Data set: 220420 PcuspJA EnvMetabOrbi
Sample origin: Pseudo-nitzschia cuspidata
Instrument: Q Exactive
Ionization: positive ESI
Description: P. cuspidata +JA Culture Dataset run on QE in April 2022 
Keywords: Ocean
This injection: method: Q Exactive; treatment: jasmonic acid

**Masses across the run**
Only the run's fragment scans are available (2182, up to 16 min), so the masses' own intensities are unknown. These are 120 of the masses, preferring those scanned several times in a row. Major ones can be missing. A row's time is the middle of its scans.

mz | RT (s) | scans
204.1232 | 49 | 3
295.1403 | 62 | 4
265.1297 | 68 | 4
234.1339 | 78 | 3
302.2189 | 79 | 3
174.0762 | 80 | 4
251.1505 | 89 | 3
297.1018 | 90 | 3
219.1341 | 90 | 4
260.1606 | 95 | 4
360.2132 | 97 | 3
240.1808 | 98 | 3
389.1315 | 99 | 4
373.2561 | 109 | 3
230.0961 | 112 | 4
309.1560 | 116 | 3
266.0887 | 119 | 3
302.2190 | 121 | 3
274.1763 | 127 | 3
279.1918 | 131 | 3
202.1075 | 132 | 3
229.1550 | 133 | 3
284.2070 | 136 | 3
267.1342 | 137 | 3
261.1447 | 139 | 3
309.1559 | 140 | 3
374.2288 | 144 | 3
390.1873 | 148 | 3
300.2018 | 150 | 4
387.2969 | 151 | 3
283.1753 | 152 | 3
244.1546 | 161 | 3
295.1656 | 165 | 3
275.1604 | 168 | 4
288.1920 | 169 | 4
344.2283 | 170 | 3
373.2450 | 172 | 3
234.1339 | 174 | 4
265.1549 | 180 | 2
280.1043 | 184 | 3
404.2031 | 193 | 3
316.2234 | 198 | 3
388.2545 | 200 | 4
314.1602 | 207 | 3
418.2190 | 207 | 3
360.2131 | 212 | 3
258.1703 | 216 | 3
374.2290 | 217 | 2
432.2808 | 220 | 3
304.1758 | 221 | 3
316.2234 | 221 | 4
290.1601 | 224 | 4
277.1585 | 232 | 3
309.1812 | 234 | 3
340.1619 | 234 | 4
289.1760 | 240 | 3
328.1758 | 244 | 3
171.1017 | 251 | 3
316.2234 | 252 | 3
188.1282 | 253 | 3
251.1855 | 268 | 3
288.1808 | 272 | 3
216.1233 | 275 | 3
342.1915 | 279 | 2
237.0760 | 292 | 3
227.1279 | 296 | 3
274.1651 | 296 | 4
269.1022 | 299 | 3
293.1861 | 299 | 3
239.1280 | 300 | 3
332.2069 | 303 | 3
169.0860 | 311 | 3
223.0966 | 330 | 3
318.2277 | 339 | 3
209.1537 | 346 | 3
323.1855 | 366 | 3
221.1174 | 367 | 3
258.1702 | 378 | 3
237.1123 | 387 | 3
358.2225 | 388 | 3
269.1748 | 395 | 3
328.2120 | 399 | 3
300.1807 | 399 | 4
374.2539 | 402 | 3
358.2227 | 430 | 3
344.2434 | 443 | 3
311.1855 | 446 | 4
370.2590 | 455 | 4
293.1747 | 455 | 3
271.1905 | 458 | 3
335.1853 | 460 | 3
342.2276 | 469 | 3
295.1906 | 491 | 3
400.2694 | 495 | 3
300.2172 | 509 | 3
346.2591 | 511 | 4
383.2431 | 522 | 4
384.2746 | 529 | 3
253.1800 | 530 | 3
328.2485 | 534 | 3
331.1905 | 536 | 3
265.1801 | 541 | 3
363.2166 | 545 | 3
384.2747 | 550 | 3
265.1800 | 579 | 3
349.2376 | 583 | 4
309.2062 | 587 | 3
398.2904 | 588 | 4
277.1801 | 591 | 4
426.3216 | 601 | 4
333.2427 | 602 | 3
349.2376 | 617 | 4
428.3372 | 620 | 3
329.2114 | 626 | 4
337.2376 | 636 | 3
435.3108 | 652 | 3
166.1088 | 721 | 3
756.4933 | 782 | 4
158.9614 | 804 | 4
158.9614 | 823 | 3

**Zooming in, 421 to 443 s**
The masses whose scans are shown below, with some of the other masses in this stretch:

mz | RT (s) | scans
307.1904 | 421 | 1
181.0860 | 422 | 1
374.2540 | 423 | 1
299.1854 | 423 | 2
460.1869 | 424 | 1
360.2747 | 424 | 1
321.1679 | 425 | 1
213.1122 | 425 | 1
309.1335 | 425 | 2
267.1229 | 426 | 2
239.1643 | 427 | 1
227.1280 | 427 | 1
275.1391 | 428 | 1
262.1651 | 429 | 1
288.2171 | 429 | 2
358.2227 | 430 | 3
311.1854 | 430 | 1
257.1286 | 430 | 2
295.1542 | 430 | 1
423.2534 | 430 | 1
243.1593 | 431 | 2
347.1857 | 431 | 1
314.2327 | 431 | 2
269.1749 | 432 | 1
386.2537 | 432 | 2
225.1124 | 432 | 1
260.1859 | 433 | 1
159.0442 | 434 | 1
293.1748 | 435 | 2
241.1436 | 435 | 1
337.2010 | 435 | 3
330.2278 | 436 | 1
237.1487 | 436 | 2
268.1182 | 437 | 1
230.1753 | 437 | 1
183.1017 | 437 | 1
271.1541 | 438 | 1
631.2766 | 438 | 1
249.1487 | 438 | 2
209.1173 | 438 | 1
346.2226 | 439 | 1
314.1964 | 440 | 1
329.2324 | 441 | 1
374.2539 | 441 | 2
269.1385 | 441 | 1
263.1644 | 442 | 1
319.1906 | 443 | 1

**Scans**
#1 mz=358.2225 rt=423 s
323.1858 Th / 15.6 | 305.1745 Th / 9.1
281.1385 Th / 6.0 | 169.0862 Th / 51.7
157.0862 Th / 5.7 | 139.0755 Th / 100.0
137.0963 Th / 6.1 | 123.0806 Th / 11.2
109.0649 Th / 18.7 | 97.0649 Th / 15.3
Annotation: Likely formula C18H28O6 ([M+NH4]+, ion C18H32NO6+). Estimated probability 0.97.
Peaks:
  m/z 323.1858 C18H27O5+ (H2O + NH3 lost)
  m/z 305.1745 C18H25O4+ (2 H2O + NH3 lost)
  m/z 281.1385 C15H21O5+
  m/z 169.0862 C9H13O3+
  m/z 157.0862 C8H13O3+
  m/z 139.0755 C8H11O2+
  m/z 109.0649 C7H9O+
  m/z 97.0649 C6H9O+

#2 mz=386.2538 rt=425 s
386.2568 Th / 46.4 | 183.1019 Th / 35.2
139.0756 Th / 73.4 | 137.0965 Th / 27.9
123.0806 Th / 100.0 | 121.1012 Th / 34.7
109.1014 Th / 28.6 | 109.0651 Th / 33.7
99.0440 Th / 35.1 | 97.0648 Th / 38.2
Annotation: Likely formula C20H32O6 ([M+NH4]+, ion C20H36NO6+). Estimated probability 0.92.
Peaks:
  m/z 386.2568 C20H36NO6+ precursor
  m/z 183.1019 C10H15O3+
  m/z 139.0756 C8H11O2+
  m/z 109.1014 C8H13+
  m/z 109.0651 C7H9O+
  m/z 99.0440 C5H7O2+
  m/z 97.0648 C6H9O+

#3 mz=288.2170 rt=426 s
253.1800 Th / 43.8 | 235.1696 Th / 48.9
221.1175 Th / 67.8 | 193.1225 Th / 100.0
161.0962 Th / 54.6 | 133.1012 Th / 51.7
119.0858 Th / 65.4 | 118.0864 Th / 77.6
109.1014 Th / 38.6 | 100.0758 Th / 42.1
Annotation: The ion is C15H30NO4+. Estimated probability 1.00.
Peaks:
  m/z 253.1800 C15H25O3+ (H2O + NH3 lost)
  m/z 235.1696 C15H23O2+ (2 H2O + NH3 lost)
  m/z 193.1225 C12H17O2+
  m/z 119.0858 C9H11+
  m/z 109.1014 C8H13+

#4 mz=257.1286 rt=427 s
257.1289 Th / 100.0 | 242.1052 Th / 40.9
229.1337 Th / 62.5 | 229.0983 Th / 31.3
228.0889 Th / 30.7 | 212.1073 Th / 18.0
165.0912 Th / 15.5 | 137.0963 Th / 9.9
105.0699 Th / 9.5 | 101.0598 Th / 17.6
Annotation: The ion is C15H17N2O2+. Estimated probability 1.00.
Peaks:
  m/z 257.1289 C15H17N2O2+ precursor
  m/z 242.1052 C14H14N2O2+•
  m/z 229.1337 C14H17N2O+ (CO lost)
  m/z 229.0983 C13H13N2O2+ (C2H4 lost)
  m/z 228.0889 C13H12N2O2+•
  m/z 212.1073 C14H14NO+ (CH3NO lost)
  m/z 165.0912 C10H13O2+ (C5H4N2 lost)
  m/z 105.0699 C8H9+
  m/z 101.0598 C5H9O2+

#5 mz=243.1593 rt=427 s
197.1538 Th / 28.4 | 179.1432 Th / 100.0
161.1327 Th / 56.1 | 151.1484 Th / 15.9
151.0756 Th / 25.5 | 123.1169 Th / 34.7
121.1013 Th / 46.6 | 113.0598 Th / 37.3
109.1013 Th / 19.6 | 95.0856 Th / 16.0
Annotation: Likely formula C13H22O4 ([M+H]+, ion C13H23O4+). Estimated probability 0.90.
Peaks:
  m/z 197.1538 C12H21O2+ (CH2O2 lost)
  m/z 179.1432 C12H19O+ (CH2O2 + H2O lost)
  m/z 161.1327 C12H17+
  m/z 151.1484 C11H19+ (C2H4O4 lost)
  m/z 123.1169 C9H15+
  m/z 113.0598 C6H9O2+
  m/z 109.1013 C8H13+
  m/z 95.0856 C7H11+

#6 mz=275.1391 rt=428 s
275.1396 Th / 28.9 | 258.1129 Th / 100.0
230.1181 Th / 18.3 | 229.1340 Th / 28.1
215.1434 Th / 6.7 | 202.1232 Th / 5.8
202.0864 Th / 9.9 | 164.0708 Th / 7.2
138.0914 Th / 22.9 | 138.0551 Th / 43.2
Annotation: Likely formula C15H18N2O3 ([M+H]+, ion C15H19N2O3+). Estimated probability 0.81.
Peaks:
  m/z 275.1396 C15H19N2O3+ precursor
  m/z 258.1129 C15H16NO3+ (NH3 lost)
  m/z 230.1181 C14H16NO2+ (CH3NO lost)
  m/z 229.1340 C14H17N2O+ (CH2O2 lost)
  m/z 202.1232 C13H16NO+ (C2H3NO2 lost)
  m/z 202.0864 C12H12NO2+ (C3H7NO lost)
  m/z 164.0708 C9H10NO2+
  m/z 138.0914 C8H12NO+
  m/z 138.0551 C7H8NO2+

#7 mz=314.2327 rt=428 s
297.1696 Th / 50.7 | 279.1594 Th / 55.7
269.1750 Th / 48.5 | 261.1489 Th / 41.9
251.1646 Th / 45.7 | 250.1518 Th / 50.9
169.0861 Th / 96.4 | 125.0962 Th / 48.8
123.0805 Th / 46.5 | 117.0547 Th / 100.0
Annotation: Tentative composition C17H32NO4+. Estimated probability 0.80.
Peaks:
  m/z 269.1750 C15H25O4+ (C2H7N lost)
  m/z 251.1646 C15H23O3+
  m/z 169.0861 C9H13O3+
  m/z 125.0962 C8H13O+
  m/z 117.0547 C5H9O3+

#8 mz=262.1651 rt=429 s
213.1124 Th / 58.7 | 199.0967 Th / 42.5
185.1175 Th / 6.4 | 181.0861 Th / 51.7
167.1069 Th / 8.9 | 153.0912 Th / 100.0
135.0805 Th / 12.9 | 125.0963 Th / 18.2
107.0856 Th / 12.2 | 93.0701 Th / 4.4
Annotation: The ion is C12H24NO5+. Estimated probability 1.00.
Peaks:
  m/z 213.1124 C11H17O4+
  m/z 199.0967 C10H15O4+
  m/z 185.1175 C10H17O3+ (C2H7NO2 lost)
  m/z 181.0861 C10H13O3+
  m/z 167.1069 C10H15O2+
  m/z 153.0912 C9H13O2+
  m/z 135.0805 C9H11O+
  m/z 125.0963 C8H13O+
  m/z 107.0856 C8H11+
  m/z 93.0701 C7H9+

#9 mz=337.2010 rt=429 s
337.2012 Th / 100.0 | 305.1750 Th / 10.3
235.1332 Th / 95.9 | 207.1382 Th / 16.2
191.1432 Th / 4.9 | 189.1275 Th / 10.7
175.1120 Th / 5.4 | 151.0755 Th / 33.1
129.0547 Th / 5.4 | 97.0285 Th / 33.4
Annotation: Likely formula C19H28O5 ([M+H]+, ion C19H29O5+). Estimated probability 0.83.
Peaks:
  m/z 337.2012 C19H29O5+ precursor
  m/z 305.1750 C18H25O4+ (CH4O lost)
  m/z 235.1332 C14H19O3+
  m/z 207.1382 C13H19O2+
  m/z 191.1432 C13H19O+
  m/z 189.1275 C13H17O+
  m/z 175.1120 C12H15O+
  m/z 151.0755 C9H11O2+
  m/z 129.0547 C6H9O3+
  m/z 97.0285 C5H5O2+

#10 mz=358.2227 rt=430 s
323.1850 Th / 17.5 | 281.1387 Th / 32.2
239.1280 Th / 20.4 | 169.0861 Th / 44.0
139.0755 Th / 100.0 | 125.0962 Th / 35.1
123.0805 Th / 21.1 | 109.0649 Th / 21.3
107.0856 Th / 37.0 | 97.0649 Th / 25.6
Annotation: The ion is C18H32NO6+. Estimated probability 1.00.
Peaks:
  m/z 323.1850 C18H27O5+ (H2O + NH3 lost)
  m/z 281.1387 C15H21O5+
  m/z 239.1280 C13H19O4+
  m/z 169.0861 C9H13O3+
  m/z 139.0755 C8H11O2+
  m/z 125.0962 C8H13O+
  m/z 109.0649 C7H9O+
  m/z 107.0856 C8H11+
  m/z 97.0649 C6H9O+

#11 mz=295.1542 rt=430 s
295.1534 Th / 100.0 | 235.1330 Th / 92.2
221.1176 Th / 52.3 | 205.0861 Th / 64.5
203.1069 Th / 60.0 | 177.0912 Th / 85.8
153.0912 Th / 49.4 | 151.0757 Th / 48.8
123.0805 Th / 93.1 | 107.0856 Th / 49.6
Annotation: The ion is C16H23O5+. Estimated probability 0.99.
Peaks:
  m/z 295.1534 C16H23O5+ precursor
  m/z 235.1330 C14H19O3+ (C2H4O2 lost)
  m/z 221.1176 C13H17O3+ (C3H6O2 lost)
  m/z 205.0861 C12H13O3+ (C4H10O2 lost)
  m/z 203.1069 C13H15O2+ (C3H8O3 lost)
  m/z 177.0912 C11H13O2+
  m/z 153.0912 C9H13O2+
  m/z 151.0757 C9H11O2+
  m/z 107.0856 C8H11+

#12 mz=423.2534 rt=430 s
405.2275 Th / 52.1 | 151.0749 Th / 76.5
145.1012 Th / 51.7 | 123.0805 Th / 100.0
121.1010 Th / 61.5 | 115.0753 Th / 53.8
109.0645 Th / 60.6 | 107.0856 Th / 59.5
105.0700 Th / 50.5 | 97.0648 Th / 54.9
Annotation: The ion is C27H35O4+. A better scan would help confirm this. Estimated probability 0.95.
Peaks:
  m/z 151.0749 C9H11O2+
  m/z 145.1012 C11H13+
  m/z 115.0753 C6H11O2+
  m/z 109.0645 C7H9O+
  m/z 107.0856 C8H11+
  m/z 105.0700 C8H9+
  m/z 97.0648 C6H9O+

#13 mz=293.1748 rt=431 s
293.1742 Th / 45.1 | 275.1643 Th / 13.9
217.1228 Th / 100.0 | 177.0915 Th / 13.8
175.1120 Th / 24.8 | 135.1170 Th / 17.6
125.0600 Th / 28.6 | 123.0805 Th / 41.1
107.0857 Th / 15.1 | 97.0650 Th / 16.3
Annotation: The ion is C17H25O4+. Estimated probability 1.00.
Peaks:
  m/z 293.1742 C17H25O4+ precursor
  m/z 275.1643 C17H23O3+ (H2O lost)
  m/z 217.1228 C14H17O2+ (C3H8O2 lost)
  m/z 177.0915 C11H13O2+
  m/z 175.1120 C12H15O+
  m/z 135.1170 C10H15+
  m/z 125.0600 C7H9O2+
  m/z 107.0857 C8H11+
  m/z 97.0650 C6H9O+

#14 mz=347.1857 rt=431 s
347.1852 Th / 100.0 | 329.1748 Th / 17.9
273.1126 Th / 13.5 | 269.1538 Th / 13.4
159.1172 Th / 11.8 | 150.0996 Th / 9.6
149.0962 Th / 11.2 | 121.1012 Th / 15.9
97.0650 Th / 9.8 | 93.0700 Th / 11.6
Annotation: The ion is C20H27O5+. Estimated probability 0.99.
Candidates for C20H26O5 [M+H]+, with the chance of each:
  CC(=CC1CC(C)=CC(=O)O1)CCC=C(C)C1=CC(=O)C(C)(C)OO1 (0.08)
  Heteroplexisolide C, CC(C)=CC1OC(=O)C(=CCCC(C)=CCCC2=CC(=O)OC2)C1O (0.03)
  not listed (0.89)
Peaks:
  m/z 347.1852 C20H27O5+ precursor
  m/z 329.1748 C20H25O4+ (H2O lost)
  m/z 273.1126 C16H17O4+ (C4H10O lost)
  m/z 269.1538 C18H21O2+ (C2H6O3 lost)
  m/z 159.1172 C12H15+
  m/z 149.0962 C10H13O+
  m/z 97.0650 C6H9O+
  m/z 93.0700 C7H9+

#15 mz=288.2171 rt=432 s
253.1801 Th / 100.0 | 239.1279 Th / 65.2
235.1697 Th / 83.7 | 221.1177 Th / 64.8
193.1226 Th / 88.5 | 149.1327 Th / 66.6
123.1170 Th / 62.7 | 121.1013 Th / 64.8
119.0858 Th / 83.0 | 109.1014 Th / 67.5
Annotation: Likely formula C15H26O4 ([M+NH4]+, ion C15H30NO4+). Estimated probability 0.99.
Peaks:
  m/z 253.1801 C15H25O3+ (H2O + NH3 lost)
  m/z 235.1697 C15H23O2+ (2 H2O + NH3 lost)
  m/z 193.1226 C12H17O2+
  m/z 149.1327 C11H17+
  m/z 123.1170 C9H15+
  m/z 119.0858 C9H11+
  m/z 109.1014 C8H13+

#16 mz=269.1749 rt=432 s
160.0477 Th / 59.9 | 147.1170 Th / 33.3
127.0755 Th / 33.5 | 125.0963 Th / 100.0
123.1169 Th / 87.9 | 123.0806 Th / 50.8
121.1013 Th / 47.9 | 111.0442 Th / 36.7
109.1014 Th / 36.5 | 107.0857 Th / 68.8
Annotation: The ion is C15H25O4+. Estimated probability 1.00.
Peaks:
  m/z 147.1170 C11H15+
  m/z 127.0755 C7H11O2+
  m/z 125.0963 C8H13O+
  m/z 123.1169 C9H15+
  m/z 111.0442 C6H7O2+
  m/z 109.1014 C8H13+
  m/z 107.0857 C8H11+

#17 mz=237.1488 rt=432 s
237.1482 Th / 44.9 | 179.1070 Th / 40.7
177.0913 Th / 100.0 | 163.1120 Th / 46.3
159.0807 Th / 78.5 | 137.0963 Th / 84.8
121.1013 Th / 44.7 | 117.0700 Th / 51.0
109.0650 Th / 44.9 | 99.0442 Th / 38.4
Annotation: The ion is C14H21O3+. Estimated probability 1.00.
Peaks:
  m/z 237.1482 C14H21O3+ precursor
  m/z 179.1070 C11H15O2+ (C3H6O lost)
  m/z 177.0913 C11H13O2+ (C3H8O lost)
  m/z 163.1120 C11H15O+ (C3H6O2 lost)
  m/z 159.0807 C11H11O+
  m/z 117.0700 C9H9+
  m/z 109.0650 C7H9O+
  m/z 99.0442 C5H7O2+

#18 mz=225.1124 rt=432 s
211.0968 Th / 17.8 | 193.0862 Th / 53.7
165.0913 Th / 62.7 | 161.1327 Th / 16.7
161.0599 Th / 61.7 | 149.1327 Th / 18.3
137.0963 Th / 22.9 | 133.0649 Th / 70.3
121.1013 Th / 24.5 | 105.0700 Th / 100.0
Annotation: The ion is C12H17O4+. Estimated probability 1.00.
Peaks:
  m/z 211.0968 C11H15O4+ (CH2 lost)
  m/z 193.0862 C11H13O3+ (CH4O lost)
  m/z 165.0913 C10H13O2+ (C2H4O2 lost)
  m/z 161.0599 C10H9O2+
  m/z 133.0649 C9H9O+ (C3H8O3 lost)
  m/z 105.0700 C8H9+

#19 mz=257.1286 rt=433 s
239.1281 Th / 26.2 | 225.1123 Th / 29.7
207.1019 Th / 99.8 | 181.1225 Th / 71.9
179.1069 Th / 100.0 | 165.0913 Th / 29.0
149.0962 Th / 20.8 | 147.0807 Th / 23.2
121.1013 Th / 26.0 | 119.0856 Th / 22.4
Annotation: The ion is C15H17N2O2+. A better scan would help confirm this. Estimated probability 0.97.
Peaks:
  m/z 179.1069 C11H15O2+ (C4H2N2 lost)
  m/z 165.0913 C10H13O2+ (C5H4N2 lost)
  m/z 149.0962 C10H13O+
  m/z 147.0807 C10H11O+
  m/z 119.0856 C9H11+

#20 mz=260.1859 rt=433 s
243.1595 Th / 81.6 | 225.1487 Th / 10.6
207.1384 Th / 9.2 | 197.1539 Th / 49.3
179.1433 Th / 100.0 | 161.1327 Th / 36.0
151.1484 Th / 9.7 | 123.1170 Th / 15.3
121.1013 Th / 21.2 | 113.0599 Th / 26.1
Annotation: Elutes with scan 5, and the two masses fit one molecule, C13H22O4, as [M+H]+ there and [M+NH4]+ here. So this ion is probably C13H26NO4+.
Peaks:
  m/z 243.1595 C13H23O4+ (NH3 lost)
  m/z 225.1487 C13H21O3+ (H2O + NH3 lost)
  m/z 207.1384 C13H19O2+ (2 H2O + NH3 lost)
  m/z 197.1539 C12H21O2+ (CH5NO2 lost)
  m/z 179.1433 C12H19O+
  m/z 161.1327 C12H17+
  m/z 151.1484 C11H19+
  m/z 123.1170 C9H15+
  m/z 113.0599 C6H9O2+

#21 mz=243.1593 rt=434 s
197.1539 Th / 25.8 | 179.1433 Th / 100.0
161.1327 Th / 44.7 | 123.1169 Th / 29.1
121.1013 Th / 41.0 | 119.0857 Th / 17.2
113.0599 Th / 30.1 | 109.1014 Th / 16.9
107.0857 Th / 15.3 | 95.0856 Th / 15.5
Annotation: The ion is C13H23O4+. Estimated probability 1.00.
Peaks:
  m/z 197.1539 C12H21O2+ (CH2O2 lost)
  m/z 179.1433 C12H19O+ (CH2O2 + H2O lost)
  m/z 161.1327 C12H17+
  m/z 123.1169 C9H15+
  m/z 119.0857 C9H11+
  m/z 113.0599 C6H9O2+
  m/z 109.1014 C8H13+
  m/z 107.0857 C8H11+
  m/z 95.0856 C7H11+

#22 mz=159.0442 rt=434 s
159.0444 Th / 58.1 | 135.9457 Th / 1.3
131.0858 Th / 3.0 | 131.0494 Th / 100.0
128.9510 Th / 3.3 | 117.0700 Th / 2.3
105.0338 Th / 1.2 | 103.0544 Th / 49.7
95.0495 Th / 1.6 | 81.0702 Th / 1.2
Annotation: The ion is C10H7O2+. Estimated probability 1.00.
Peaks:
  m/z 159.0444 C10H7O2+ precursor
  m/z 131.0494 C9H7O+ (CO lost)
  m/z 103.0544 C8H7+ (C2O2 lost)

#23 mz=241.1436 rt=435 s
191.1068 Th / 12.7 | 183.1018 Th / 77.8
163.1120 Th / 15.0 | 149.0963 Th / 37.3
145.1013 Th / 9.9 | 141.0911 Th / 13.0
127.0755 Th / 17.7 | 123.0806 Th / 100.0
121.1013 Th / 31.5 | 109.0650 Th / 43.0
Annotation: The ion is C13H21O4+. Estimated probability 1.00.
Peaks:
  m/z 191.1068 C12H15O2+
  m/z 183.1018 C10H15O3+ (C3H6O lost)
  m/z 163.1120 C11H15O+ (C2H6O3 lost)
  m/z 149.0963 C10H13O+ (C3H8O3 lost)
  m/z 145.1013 C11H13+
  m/z 141.0911 C8H13O2+
  m/z 127.0755 C7H11O2+
  m/z 109.0650 C7H9O+

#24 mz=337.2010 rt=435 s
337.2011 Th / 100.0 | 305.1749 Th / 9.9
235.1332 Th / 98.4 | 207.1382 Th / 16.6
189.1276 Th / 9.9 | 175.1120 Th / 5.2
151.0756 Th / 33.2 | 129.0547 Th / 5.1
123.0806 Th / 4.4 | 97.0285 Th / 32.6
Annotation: Likely formula C19H28O5 ([M+H]+, ion C19H29O5+). Estimated probability 0.83.
Peaks:
  m/z 337.2011 C19H29O5+ precursor
  m/z 305.1749 C18H25O4+ (CH4O lost)
  m/z 235.1332 C14H19O3+
  m/z 207.1382 C13H19O2+
  m/z 189.1276 C13H17O+
  m/z 175.1120 C12H15O+
  m/z 151.0756 C9H11O2+
  m/z 129.0547 C6H9O3+
  m/z 97.0285 C5H5O2+

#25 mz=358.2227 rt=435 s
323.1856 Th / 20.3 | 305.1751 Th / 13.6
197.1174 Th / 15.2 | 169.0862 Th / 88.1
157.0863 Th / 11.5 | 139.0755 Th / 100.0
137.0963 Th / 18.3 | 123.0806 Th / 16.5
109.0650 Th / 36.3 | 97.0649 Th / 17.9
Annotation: The ion is C18H32NO6+. Estimated probability 1.00.
Peaks:
  m/z 323.1856 C18H27O5+ (H2O + NH3 lost)
  m/z 305.1751 C18H25O4+ (2 H2O + NH3 lost)
  m/z 197.1174 C11H17O3+
  m/z 169.0862 C9H13O3+
  m/z 157.0863 C8H13O3+
  m/z 139.0755 C8H11O2+
  m/z 109.0650 C7H9O+
  m/z 97.0649 C6H9O+

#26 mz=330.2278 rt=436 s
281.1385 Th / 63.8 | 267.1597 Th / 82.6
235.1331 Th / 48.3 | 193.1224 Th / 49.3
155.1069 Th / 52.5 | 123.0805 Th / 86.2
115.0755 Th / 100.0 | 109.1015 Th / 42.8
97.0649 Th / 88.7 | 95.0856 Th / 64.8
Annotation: Likely formula C17H28O5 ([M+NH4]+, ion C17H32NO5+). Estimated probability 0.97.
Peaks:
  m/z 267.1597 C15H23O4+
  m/z 235.1331 C14H19O3+
  m/z 155.1069 C9H15O2+
  m/z 115.0755 C6H11O2+
  m/z 109.1015 C8H13+
  m/z 97.0649 C6H9O+
  m/z 95.0856 C7H11+

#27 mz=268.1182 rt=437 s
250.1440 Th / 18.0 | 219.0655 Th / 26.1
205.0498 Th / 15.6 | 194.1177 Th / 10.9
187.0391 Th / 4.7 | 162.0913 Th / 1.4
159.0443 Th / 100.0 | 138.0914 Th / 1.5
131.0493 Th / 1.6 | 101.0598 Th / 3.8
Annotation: Likely formula C13H14O5 ([M+NH4]+, ion C13H18NO5+). Estimated probability 0.86.
Peaks:
  m/z 219.0655 C12H11O4+
  m/z 205.0498 C11H9O4+
  m/z 194.1177 C11H16NO2+ (C2H2O3 lost)
  m/z 187.0391 C11H7O3+
  m/z 159.0443 C10H7O2+

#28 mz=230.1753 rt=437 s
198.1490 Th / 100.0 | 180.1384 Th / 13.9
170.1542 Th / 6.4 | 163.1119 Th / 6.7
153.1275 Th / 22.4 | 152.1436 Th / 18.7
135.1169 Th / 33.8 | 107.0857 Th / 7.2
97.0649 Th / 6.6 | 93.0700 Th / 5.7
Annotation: Likely formula C12H23NO3 ([M+H]+, ion C12H24NO3+). Estimated probability 1.00. Class: Fatty Acyls.
Peaks:
  m/z 198.1490 C11H20NO2+ (CH4O lost)
  m/z 180.1384 C11H18NO+
  m/z 170.1542 C10H20NO+ (C2H4O2 lost)
  m/z 163.1119 C11H15O+
  m/z 153.1275 C10H17O+ (C2H7NO2 lost)
  m/z 152.1436 C10H18N+ (C2H6O3 lost)
  m/z 135.1169 C10H15+
  m/z 107.0857 C8H11+
  m/z 97.0649 C6H9O+
  m/z 93.0700 C7H9+

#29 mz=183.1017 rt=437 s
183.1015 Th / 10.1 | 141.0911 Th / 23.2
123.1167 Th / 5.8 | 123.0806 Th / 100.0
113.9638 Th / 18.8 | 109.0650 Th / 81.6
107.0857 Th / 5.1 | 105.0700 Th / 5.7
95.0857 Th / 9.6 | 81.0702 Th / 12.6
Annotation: The ion is C10H15O3+. Estimated probability 0.99.
Peaks:
  m/z 183.1015 C10H15O3+ precursor
  m/z 141.0911 C8H13O2+ (C2H2O lost)
  m/z 109.0650 C7H9O+ (C3H6O2 lost)
  m/z 107.0857 C8H11+ (C2H4O3 lost)
  m/z 105.0700 C8H9+ (C2H6O3 lost)
  m/z 95.0857 C7H11+ (C3H4O3 lost)
  m/z 81.0702 C6H9+

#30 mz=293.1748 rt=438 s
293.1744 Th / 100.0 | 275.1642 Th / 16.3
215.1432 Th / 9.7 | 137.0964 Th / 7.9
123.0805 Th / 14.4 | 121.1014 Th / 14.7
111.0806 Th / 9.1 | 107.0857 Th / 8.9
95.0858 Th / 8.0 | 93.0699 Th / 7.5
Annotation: The ion is C17H25O4+. Estimated probability 0.99.
Peaks:
  m/z 293.1744 C17H25O4+ precursor
  m/z 275.1642 C17H23O3+ (H2O lost)
  m/z 215.1432 C15H19O+ (C2H6O3 lost)
  m/z 111.0806 C7H11O+
  m/z 107.0857 C8H11+
  m/z 95.0858 C7H11+
  m/z 93.0699 C7H9+

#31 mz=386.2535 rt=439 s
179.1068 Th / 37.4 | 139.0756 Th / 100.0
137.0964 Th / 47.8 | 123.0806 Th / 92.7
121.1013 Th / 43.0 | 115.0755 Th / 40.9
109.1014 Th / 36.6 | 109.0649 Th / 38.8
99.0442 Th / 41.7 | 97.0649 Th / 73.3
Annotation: Likely formula C20H32O6 ([M+NH4]+, ion C20H36NO6+). Estimated probability 0.92.
Peaks:
  m/z 179.1068 C11H15O2+
  m/z 139.0756 C8H11O2+
  m/z 115.0755 C6H11O2+
  m/z 109.1014 C8H13+
  m/z 109.0649 C7H9O+
  m/z 99.0442 C5H7O2+
  m/z 97.0649 C6H9O+

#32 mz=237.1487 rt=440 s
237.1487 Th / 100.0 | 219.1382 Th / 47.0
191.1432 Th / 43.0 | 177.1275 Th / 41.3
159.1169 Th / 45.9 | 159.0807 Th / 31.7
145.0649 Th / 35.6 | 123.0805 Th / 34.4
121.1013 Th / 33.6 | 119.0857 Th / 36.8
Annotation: Likely formula C14H20O3 ([M+H]+, ion C14H21O3+). Estimated probability 0.82.
Candidates for C14H20O3 [M+H]+, with the chance of each:
  CC(=O)C=C(C)C12OOC(C=C1C)CC2(C)C (0.17)
  foedanolide, CCCCC1C(=O)C(C)=C(C)C12CCC(=O)O2 (0.04)
  not listed (0.79)
Peaks:
  m/z 237.1487 C14H21O3+ precursor
  m/z 219.1382 C14H19O2+ (H2O lost)
  m/z 191.1432 C13H19O+ (CH2O2 lost)
  m/z 177.1275 C12H17O+ (C2H4O2 lost)
  m/z 159.1169 C12H15+ (C2H6O3 lost)
  m/z 159.0807 C11H11O+
  m/z 119.0857 C9H11+

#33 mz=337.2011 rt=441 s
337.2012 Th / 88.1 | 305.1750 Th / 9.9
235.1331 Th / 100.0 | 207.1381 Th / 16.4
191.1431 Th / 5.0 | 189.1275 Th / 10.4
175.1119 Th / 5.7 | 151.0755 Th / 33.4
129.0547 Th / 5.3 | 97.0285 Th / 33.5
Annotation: The ion is C19H29O5+. Estimated probability 1.00.
Peaks:
  m/z 337.2012 C19H29O5+ precursor
  m/z 305.1750 C18H25O4+ (CH4O lost)
  m/z 235.1331 C14H19O3+
  m/z 207.1381 C13H19O2+
  m/z 191.1431 C13H19O+
  m/z 189.1275 C13H17O+
  m/z 175.1119 C12H15O+
  m/z 151.0755 C9H11O2+
  m/z 129.0547 C6H9O3+
  m/z 97.0285 C5H5O2+

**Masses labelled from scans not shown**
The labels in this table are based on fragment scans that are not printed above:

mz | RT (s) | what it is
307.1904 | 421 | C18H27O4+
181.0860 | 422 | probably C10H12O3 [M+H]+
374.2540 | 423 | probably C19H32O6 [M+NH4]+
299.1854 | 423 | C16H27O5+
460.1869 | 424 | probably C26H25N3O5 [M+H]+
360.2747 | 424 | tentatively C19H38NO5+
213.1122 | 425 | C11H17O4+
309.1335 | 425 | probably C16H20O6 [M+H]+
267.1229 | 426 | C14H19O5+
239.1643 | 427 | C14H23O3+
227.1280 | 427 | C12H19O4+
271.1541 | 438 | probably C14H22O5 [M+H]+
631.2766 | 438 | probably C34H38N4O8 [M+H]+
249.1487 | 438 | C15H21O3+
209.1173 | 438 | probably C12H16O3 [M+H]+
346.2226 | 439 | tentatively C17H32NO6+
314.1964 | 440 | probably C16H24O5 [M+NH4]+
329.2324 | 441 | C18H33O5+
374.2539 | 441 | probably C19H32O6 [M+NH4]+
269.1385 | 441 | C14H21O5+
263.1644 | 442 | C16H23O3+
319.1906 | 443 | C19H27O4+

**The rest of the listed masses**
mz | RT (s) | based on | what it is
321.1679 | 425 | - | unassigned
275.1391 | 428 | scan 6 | probably C15H18N2O3 [M+H]+
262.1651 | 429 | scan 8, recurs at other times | C12H24NO5+ (perhaps background, or a peak's tail)
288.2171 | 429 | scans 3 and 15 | probably C15H26O4 [M+NH4]+
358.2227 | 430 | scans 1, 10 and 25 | probably C18H28O6 [M+NH4]+
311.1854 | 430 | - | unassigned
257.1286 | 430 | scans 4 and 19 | C15H17N2O2+
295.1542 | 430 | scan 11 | C16H23O5+
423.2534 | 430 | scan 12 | probably C27H35O4+
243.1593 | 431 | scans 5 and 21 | probably C13H22O4 [M+H]+
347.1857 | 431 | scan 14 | C20H27O5+
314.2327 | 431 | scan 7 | tentatively C17H32NO4+
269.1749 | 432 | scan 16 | C15H25O4+
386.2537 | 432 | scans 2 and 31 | probably C20H32O6 [M+NH4]+
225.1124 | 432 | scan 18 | C12H17O4+
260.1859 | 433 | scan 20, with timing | probably [M+NH4]+ of the molecule that gives 243.1593 (C13H22O4)
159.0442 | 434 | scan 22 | C10H7O2+
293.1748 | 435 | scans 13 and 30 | C17H25O4+
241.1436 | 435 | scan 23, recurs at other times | C13H21O4+ (perhaps background, or a peak's tail)
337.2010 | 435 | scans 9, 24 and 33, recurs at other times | probably C19H28O5 [M+H]+ (perhaps background, or a peak's tail)
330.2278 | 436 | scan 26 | probably C17H28O5 [M+NH4]+
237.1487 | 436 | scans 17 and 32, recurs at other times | probably C14H20O3 [M+H]+ (perhaps background, or a peak's tail)
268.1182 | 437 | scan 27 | probably C13H14O5 [M+NH4]+
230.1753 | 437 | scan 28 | probably C12H23NO3 [M+H]+
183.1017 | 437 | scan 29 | C10H15O3+

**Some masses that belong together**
- At 431 s, 2 masses probably come from one molecule, C13H22O4: 243.1593 [M+H]+ and 260.1859 [M+NH4]+.